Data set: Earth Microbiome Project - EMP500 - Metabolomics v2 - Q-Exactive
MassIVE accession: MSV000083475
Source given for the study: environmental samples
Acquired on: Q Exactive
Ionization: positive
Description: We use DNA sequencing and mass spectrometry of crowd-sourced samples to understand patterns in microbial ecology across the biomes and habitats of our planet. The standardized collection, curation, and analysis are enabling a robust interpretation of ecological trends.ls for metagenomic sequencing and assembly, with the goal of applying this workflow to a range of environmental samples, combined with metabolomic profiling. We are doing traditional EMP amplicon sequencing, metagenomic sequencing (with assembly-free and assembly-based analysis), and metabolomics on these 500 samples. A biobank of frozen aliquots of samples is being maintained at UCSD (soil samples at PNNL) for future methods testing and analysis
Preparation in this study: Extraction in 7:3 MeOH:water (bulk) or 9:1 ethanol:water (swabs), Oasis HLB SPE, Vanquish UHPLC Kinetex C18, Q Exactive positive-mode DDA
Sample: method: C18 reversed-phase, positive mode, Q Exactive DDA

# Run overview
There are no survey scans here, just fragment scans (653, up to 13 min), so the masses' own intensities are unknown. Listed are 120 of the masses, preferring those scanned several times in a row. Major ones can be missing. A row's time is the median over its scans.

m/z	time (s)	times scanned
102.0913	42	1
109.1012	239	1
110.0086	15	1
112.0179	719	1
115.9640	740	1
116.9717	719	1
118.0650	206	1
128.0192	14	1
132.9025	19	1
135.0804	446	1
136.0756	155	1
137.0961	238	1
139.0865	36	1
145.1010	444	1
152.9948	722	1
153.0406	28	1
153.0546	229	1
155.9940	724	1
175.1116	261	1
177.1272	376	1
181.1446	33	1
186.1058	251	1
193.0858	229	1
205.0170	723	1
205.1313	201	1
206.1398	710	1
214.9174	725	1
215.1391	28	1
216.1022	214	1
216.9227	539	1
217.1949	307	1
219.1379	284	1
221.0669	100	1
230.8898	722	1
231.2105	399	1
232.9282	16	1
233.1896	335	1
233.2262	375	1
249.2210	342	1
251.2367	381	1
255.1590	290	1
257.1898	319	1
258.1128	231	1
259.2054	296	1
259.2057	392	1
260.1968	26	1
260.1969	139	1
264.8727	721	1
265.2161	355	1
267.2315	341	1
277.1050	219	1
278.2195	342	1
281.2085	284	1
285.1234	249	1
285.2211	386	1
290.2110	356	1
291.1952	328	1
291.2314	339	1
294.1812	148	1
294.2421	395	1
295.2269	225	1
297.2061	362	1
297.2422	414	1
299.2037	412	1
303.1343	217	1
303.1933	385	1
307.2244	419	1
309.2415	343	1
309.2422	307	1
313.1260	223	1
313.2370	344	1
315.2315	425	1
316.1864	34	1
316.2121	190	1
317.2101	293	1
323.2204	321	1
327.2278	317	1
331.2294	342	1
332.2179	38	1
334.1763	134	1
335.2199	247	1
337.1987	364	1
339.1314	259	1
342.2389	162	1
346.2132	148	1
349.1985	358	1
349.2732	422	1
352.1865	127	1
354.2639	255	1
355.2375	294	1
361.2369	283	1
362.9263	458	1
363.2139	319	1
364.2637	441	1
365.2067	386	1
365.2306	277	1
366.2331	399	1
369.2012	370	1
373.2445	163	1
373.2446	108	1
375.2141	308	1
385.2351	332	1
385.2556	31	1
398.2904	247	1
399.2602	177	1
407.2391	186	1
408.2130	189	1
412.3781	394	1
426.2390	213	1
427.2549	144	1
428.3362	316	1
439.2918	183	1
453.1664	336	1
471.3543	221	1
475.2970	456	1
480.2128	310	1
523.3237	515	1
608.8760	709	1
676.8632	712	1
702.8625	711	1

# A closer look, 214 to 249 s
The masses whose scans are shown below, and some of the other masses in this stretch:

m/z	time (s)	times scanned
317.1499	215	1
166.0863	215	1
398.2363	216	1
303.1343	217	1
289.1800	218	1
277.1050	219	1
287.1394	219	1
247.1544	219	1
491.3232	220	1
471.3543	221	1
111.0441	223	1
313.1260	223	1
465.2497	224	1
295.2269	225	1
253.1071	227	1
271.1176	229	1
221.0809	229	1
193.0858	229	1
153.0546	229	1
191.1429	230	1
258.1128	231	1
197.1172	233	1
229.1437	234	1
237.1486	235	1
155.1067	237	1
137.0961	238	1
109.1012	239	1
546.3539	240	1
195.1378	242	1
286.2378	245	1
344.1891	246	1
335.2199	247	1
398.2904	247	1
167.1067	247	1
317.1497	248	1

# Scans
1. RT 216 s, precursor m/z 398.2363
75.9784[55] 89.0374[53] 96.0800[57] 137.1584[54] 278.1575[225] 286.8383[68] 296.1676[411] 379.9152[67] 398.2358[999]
Candidate ion formulas, none certain: C21H36NO4S+, score 0.23. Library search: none.

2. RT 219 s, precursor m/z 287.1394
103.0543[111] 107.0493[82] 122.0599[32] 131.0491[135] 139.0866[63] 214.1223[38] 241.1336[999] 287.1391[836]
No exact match. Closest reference: 3-phenyl-2-pyrrolylpropanoic acid, O=C(O)C(Cc1ccccc1)n1cccc1 ([M+H]+ 216.1019), shifted by +71.0371 (+C3H5NO). Formula C16H18N2O3, [M+H]+. The formula is firmer than the structure.
Annotated peaks:
  m/z 287.1391 C16H19N2O3+ precursor
  m/z 241.1336 C15H17N2O+ (CH2O2 lost)
  m/z 214.1223 C14H16NO+ (C2H3NO2 lost)
  m/z 139.0866 C7H11N2O+ (C9H8O2 lost)
  m/z 131.0491 C9H7O+ (C7H12N2O2 lost)
  m/z 107.0493 C7H7O+ (C9H12N2O2 lost)
  m/z 103.0543 C8H7+ (C8H12N2O3 lost)

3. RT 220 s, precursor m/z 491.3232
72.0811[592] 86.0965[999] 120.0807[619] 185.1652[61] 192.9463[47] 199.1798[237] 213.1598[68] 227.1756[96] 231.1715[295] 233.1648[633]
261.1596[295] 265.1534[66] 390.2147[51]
Ion C26H43N4O5+, likely [M+H]+ of C26H42N4O5; structure open. (p = 0.96).
Annotated peaks:
  m/z 261.1596 C15H21N2O2+
  m/z 233.1648 C14H21N2O+
  m/z 227.1756 C12H23N2O2+
  m/z 213.1598 C11H21N2O2+
  m/z 199.1798 C11H23N2O+
  m/z 185.1652 C10H21N2O+
  m/z 120.0807 C8H10N+
  m/z 86.0965 C5H12N+
  m/z 72.0811 C4H10N+

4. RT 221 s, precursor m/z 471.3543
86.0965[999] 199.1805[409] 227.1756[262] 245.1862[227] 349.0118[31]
Ion C24H47N4O5+, likely [M+H]+ of C24H46N4O5; structure open. (p = 0.99).
Annotated peaks:
  m/z 245.1862 C12H25N2O3+
  m/z 227.1756 C12H23N2O2+
  m/z 199.1805 C11H23N2O+
  m/z 86.0965 C5H12N+

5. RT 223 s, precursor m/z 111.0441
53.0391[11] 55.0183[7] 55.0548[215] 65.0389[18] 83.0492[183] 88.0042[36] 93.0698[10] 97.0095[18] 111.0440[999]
Composition C6H7O2+; not identified further. (p = 1.00).
Annotated peaks:
  m/z 111.0440 C6H7O2+ precursor
  m/z 83.0492 C5H7O+ (CO lost)
  m/z 65.0389 C5H5+ (CH2O2 lost)
  m/z 55.0548 C4H7+ (C2O2 lost)
  m/z 53.0391 C4H5+ (C2H2O2 lost)

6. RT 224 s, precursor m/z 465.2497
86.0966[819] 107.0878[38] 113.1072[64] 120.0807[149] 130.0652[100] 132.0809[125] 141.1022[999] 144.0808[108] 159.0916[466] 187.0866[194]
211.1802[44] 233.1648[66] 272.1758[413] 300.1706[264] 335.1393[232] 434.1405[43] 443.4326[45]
Tentatively CCC(C)C(N)C(=O)NC(Cc1c[nH]c2ccccc12)C(=O)NC(Cc1ccccc1)C(=O)O or a related isomer (C26H32N4O4, [M+H]+). (p = 0.53).
Annotated peaks:
  m/z 335.1393 C20H19N2O3+ (C6H14N2O lost)
  m/z 300.1706 C17H22N3O2+ (C9H11NO2 lost)
  m/z 272.1758 C16H22N3O+ (C10H11NO3 lost)
  m/z 233.1648 C14H21N2O+
  m/z 211.1802 C12H23N2O+
  m/z 187.0866 C11H11N2O+
  m/z 159.0916 C10H11N2+
  m/z 144.0808 C10H10N+
  m/z 141.1022 C7H13N2O+
  m/z 132.0809 C9H10N+
  m/z 130.0652 C9H8N+
  m/z 120.0807 C8H10N+
  m/z 113.1072 C6H13N2+
  m/z 86.0966 C5H12N+

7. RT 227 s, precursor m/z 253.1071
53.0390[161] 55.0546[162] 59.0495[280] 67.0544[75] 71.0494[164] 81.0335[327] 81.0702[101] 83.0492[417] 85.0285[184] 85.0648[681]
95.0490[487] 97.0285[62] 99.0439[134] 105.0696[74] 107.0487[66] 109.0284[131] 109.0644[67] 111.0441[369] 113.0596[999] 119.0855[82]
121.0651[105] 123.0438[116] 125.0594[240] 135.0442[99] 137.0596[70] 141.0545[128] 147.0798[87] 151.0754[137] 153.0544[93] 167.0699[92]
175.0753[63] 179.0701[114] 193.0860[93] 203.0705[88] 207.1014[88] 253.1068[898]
Composition C13H17O5+; not identified further. (p = 0.99).
Annotated peaks:
  m/z 253.1068 C13H17O5+ precursor
  m/z 207.1014 C12H15O3+ (CH2O2 lost)
  m/z 203.0705 C12H11O3+
  m/z 193.0860 C11H13O3+ (C2H4O2 lost)
  m/z 179.0701 C10H11O3+ (C3H6O2 lost)
  m/z 175.0753 C11H11O2+ (C2H6O3 lost)
  m/z 167.0699 C9H11O3+ (C4H6O2 lost)
  m/z 153.0544 C8H9O3+ (C5H8O2 lost)
  m/z 151.0754 C9H11O2+ (C4H6O3 lost)
  m/z 147.0798 C10H11O+ (C3H6O4 lost)
  m/z 141.0545 C7H9O3+ (C6H8O2 lost)
  m/z 137.0596 C8H9O2+ (C5H8O3 lost)
  m/z 135.0442 C8H7O2+ (C5H10O3 lost)
  m/z 125.0594 C7H9O2+ (C6H8O3 lost)
  m/z 123.0438 C7H7O2+ (C6H10O3 lost)
  m/z 121.0651 C8H9O+ (C5H8O4 lost)
  m/z 119.0855 C9H11+ (C4H6O5 lost)
  m/z 113.0596 C6H9O2+ (C7H8O3 lost)
  m/z 111.0441 C6H7O2+ (C7H10O3 lost)
  m/z 109.0644 C7H9O+ (C6H8O4 lost)
  m/z 109.0284 C6H5O2+ (C7H12O3 lost)
  m/z 107.0487 C7H7O+ (C6H10O4 lost)
  m/z 105.0696 C8H9+ (C5H8O5 lost)
  m/z 99.0439 C5H7O2+ (C8H10O3 lost)
  m/z 97.0285 C5H5O2+ (C8H12O3 lost)
  m/z 95.0490 C6H7O+ (C7H10O4 lost)
  m/z 85.0648 C5H9O+ (C8H8O4 lost)
  m/z 85.0285 C4H5O2+ (C9H12O3 lost)
  m/z 83.0492 C5H7O+ (C8H10O4 lost)
  m/z 81.0702 C6H9+ (C7H8O5 lost)
  m/z 81.0335 C5H5O+ (C8H12O4 lost)
  m/z 71.0494 C4H7O+ (C9H10O4 lost)
  m/z 67.0544 C5H7+ (C8H10O5 lost)
  m/z 59.0495 C3H7O+ (C10H10O4 lost)
  m/z 55.0546 C4H7+ (C9H10O5 lost)
  m/z 53.0390 C4H5+

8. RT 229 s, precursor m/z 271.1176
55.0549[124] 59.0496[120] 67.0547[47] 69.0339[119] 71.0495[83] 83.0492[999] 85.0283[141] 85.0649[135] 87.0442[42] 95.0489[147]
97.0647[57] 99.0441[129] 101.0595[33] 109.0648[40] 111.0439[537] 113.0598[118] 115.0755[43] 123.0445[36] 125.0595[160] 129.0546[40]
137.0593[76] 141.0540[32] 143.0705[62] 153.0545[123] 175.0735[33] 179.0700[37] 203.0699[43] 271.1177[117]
Composition C13H19O6+; not identified further. (p = 0.99).
Annotated peaks:
  m/z 271.1177 C13H19O6+ precursor
  m/z 203.0699 C12H11O3+
  m/z 153.0545 C8H9O3+ (C5H10O3 lost)
  m/z 143.0705 C7H11O3+ (C6H8O3 lost)
  m/z 137.0593 C8H9O2+ (C5H10O4 lost)
  m/z 129.0546 C6H9O3+ (C7H10O3 lost)
  m/z 125.0595 C7H9O2+ (C6H10O4 lost)
  m/z 115.0755 C6H11O2+ (C7H8O4 lost)
  m/z 113.0598 C6H9O2+ (C7H10O4 lost)
  m/z 111.0439 C6H7O2+ (C7H12O4 lost)
  m/z 99.0441 C5H7O2+ (C8H12O4 lost)
  m/z 97.0647 C6H9O+ (C7H10O5 lost)
  m/z 95.0489 C6H7O+ (C7H12O5 lost)
  m/z 87.0442 C4H7O2+ (C9H12O4 lost)
  m/z 85.0649 C5H9O+ (C8H10O5 lost)
  m/z 85.0283 C4H5O2+ (C9H14O4 lost)
  m/z 83.0492 C5H7O+ (C8H12O5 lost)
  m/z 71.0495 C4H7O+
  m/z 69.0339 C4H5O+
  m/z 67.0547 C5H7+
  m/z 59.0496 C3H7O+
  m/z 55.0549 C4H7+

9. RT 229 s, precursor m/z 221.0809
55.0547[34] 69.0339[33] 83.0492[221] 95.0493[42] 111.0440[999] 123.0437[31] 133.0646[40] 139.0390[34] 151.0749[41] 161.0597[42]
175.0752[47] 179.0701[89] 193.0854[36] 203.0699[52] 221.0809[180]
Composition C12H13O4+; not identified further. (p = 0.99).
Annotated peaks:
  m/z 221.0809 C12H13O4+ precursor
  m/z 203.0699 C12H11O3+ (H2O lost)
  m/z 179.0701 C10H11O3+ (C2H2O lost)
  m/z 175.0752 C11H11O2+ (CH2O2 lost)
  m/z 161.0597 C10H9O2+ (C2H4O2 lost)
  m/z 151.0749 C9H11O2+ (C3H2O2 lost)
  m/z 111.0440 C6H7O2+ (C6H6O2 lost)
  m/z 95.0493 C6H7O+ (C6H6O3 lost)
  m/z 83.0492 C5H7O+ (C7H6O3 lost)

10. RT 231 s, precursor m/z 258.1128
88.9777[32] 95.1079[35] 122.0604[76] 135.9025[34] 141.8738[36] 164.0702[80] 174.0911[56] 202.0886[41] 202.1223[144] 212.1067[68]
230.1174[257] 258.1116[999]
Ion C15H16NO3+, likely [M+H]+ of C15H15NO3; structure open. (p = 0.74).
Annotated peaks:
  m/z 258.1116 C15H16NO3+ precursor
  m/z 230.1174 C14H16NO2+ (CO lost)
  m/z 212.1067 C14H14NO+ (CH2O2 lost)
  m/z 202.1223 C13H16NO+ (C2O2 lost)
  m/z 174.0911 C11H12NO+ (C4H4O2 lost)
  m/z 164.0702 C9H10NO2+ (C6H6O lost)
  m/z 122.0604 C7H8NO+ (C8H8O2 lost)

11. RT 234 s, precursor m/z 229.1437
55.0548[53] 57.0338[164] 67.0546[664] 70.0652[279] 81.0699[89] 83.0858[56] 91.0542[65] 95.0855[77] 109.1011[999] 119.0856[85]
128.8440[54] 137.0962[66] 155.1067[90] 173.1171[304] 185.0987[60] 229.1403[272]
Low-mass fragments fit 173.1171 C9H17O3+, 155.1067 C9H15O2+, 137.0962 C9H13O+, 109.1011 C8H13+, 95.0855 C7H11+, 83.0858 C6H11+, 81.0699 C6H9+, 70.0652 C4H8N+, 67.0546 C5H7+, 57.0338 C3H5O+. Often a marker: 70.0652 (proline immonium); isomers are possible. No formula scored well. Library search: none.

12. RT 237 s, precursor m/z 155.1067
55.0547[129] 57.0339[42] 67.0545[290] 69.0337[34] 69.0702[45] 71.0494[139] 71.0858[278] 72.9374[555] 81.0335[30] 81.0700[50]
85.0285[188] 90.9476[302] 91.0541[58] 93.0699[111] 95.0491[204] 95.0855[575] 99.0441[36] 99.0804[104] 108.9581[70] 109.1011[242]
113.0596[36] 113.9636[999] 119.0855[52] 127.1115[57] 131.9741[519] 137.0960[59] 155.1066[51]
Composition C9H15O2+; not identified further. Some main peaks are unassigned, so the spectrum may be mixed.

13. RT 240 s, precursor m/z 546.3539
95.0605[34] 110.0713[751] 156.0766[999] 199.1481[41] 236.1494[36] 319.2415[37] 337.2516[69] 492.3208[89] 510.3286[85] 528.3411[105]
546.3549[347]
Ion C30H48N3O6+, likely [M+H]+ of C30H47N3O6; structure open. (p = 1.00). Likely class: Steroids and steroid derivatives.
Ranked candidates for C30H47N3O6 [M+H]+:
  14% His-CA, CC(CCC(=O)NC(Cc1cnc[nH]1)C(=O)O)C1CCC2C3C(O)CC4CC(O)CCC4(C)C3CC(O)C12C
  8% His-bMCA, CC(CCC(=O)NC(Cc1cnc[nH]1)C(=O)O)C1CCC2C3C(O)C(O)C4CC(O)CCC4(C)C3CCC12C (in silico)
  78% not listed
Annotated peaks:
  m/z 546.3549 C30H48N3O6+ precursor
  m/z 492.3208 C30H42N3O3+ (3 H2O lost)
  m/z 337.2516 C24H33O+
  m/z 199.1481 C15H19+
  m/z 156.0766 C6H10N3O2+
  m/z 110.0713 C5H8N3+

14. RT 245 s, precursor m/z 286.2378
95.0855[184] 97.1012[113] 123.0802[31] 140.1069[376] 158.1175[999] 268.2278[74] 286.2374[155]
Ion C16H32NO3+, likely [M+H]+ of C16H31NO3; structure open. (p = 0.76).
Annotated peaks:
  m/z 286.2374 C16H32NO3+ precursor
  m/z 268.2278 C16H30NO2+ (H2O lost)
  m/z 158.1175 C8H16NO2+ (C8H16O lost)
  m/z 140.1069 C8H14NO+ (C8H18O2 lost)
  m/z 97.1012 C7H13+ (C9H19NO3 lost)
  m/z 95.0855 C7H11+ (C9H21NO3 lost)

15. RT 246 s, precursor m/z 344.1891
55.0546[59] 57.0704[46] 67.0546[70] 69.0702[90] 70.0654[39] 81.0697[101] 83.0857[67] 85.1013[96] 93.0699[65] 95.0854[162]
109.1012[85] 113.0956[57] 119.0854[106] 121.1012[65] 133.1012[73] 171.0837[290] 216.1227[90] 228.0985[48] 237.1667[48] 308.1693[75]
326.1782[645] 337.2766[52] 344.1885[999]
Ion formula probably C17H30NO4S+. (p = 0.77).
Annotated peaks:
  m/z 344.1885 C17H30NO4S+ precursor
  m/z 326.1782 C17H28NO3S+ (H2O lost)
  m/z 237.1667 C15H25S+ (C2H5NO4 lost)
  m/z 216.1227 C10H18NO4+ (C7H12S lost)
  m/z 171.0837 C9H15OS+ (C8H15NO3 lost)
  m/z 133.1012 C10H13+
  m/z 121.1012 C9H13+
  m/z 119.0854 C9H11+
  m/z 113.0956 C7H13O+
  m/z 109.1012 C8H13+
  m/z 95.0854 C7H11+
  m/z 93.0699 C7H9+
  m/z 85.1013 C6H13+
  m/z 83.0857 C6H11+
  m/z 81.0697 C6H9+
  m/z 70.0654 C4H8N+
  m/z 69.0702 C5H9+
  m/z 67.0546 C5H7+
  m/z 57.0704 C4H9+
  m/z 55.0546 C4H7+

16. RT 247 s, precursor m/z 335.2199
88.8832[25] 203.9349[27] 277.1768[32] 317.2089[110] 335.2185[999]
Ion C18H32NaO4+, likely [M+Na]+ of C18H32O4; structure open. A better scan would help confirm this. (p = 0.88).
Annotated peaks:
  m/z 335.2185 C18H32NaO4+ precursor
  m/z 317.2089 C18H30NaO3+ (H2O lost)
  m/z 277.1768 C15H26NaO3+ (C3H6O lost)

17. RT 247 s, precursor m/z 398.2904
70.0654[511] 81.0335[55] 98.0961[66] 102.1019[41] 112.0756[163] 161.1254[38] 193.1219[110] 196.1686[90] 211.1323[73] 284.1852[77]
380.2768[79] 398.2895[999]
Ion C22H40NO5+, likely [M+H]+ of C22H39NO5; structure open. (p = 0.76).
Annotated peaks:
  m/z 398.2895 C22H40NO5+ precursor
  m/z 284.1852 C15H26NO4+ (C7H14O lost)
  m/z 211.1323 C12H19O3+ (C10H21NO2 lost)
  m/z 196.1686 C12H22NO+
  m/z 193.1219 C12H17O2+
  m/z 112.0756 C6H10NO+
  m/z 98.0961 C6H12N+
  m/z 81.0335 C5H5O+
  m/z 70.0654 C4H8N+

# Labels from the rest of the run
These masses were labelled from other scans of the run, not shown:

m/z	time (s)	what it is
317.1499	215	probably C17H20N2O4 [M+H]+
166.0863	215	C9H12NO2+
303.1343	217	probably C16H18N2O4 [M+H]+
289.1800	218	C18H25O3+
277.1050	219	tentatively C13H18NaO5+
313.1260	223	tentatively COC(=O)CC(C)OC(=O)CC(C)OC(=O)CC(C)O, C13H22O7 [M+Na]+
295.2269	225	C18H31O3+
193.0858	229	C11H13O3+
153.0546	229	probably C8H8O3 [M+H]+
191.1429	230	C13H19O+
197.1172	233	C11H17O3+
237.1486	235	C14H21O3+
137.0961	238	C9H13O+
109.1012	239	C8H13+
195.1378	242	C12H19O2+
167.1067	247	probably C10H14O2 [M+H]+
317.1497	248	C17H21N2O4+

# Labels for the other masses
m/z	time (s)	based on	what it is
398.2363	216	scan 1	unassigned
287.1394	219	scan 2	probably C16H18N2O3 [M+H]+
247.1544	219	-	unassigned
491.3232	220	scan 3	probably C26H42N4O5 [M+H]+
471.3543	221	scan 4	probably C24H46N4O5 [M+H]+
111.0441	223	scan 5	C6H7O2+
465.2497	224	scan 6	tentatively CCC(C)C(N)C(=O)NC(Cc1c[nH]c2ccccc12)C(=O)NC(Cc1ccccc1)C(=O)O or an isomer, C26H32N4O4 [M+H]+
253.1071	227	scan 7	C13H17O5+
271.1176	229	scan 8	C13H19O6+
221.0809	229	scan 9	C12H13O4+
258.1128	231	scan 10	probably C15H15NO3 [M+H]+
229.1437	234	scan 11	unassigned
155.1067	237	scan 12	probably C9H15O2+ (the spectrum may be mixed)
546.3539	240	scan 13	probably C30H47N3O6 [M+H]+
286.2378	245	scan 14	probably C16H31NO3 [M+H]+
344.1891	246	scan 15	tentatively C17H30NO4S+
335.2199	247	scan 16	probably C18H32O4 [M+Na]+
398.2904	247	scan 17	probably C22H39NO5 [M+H]+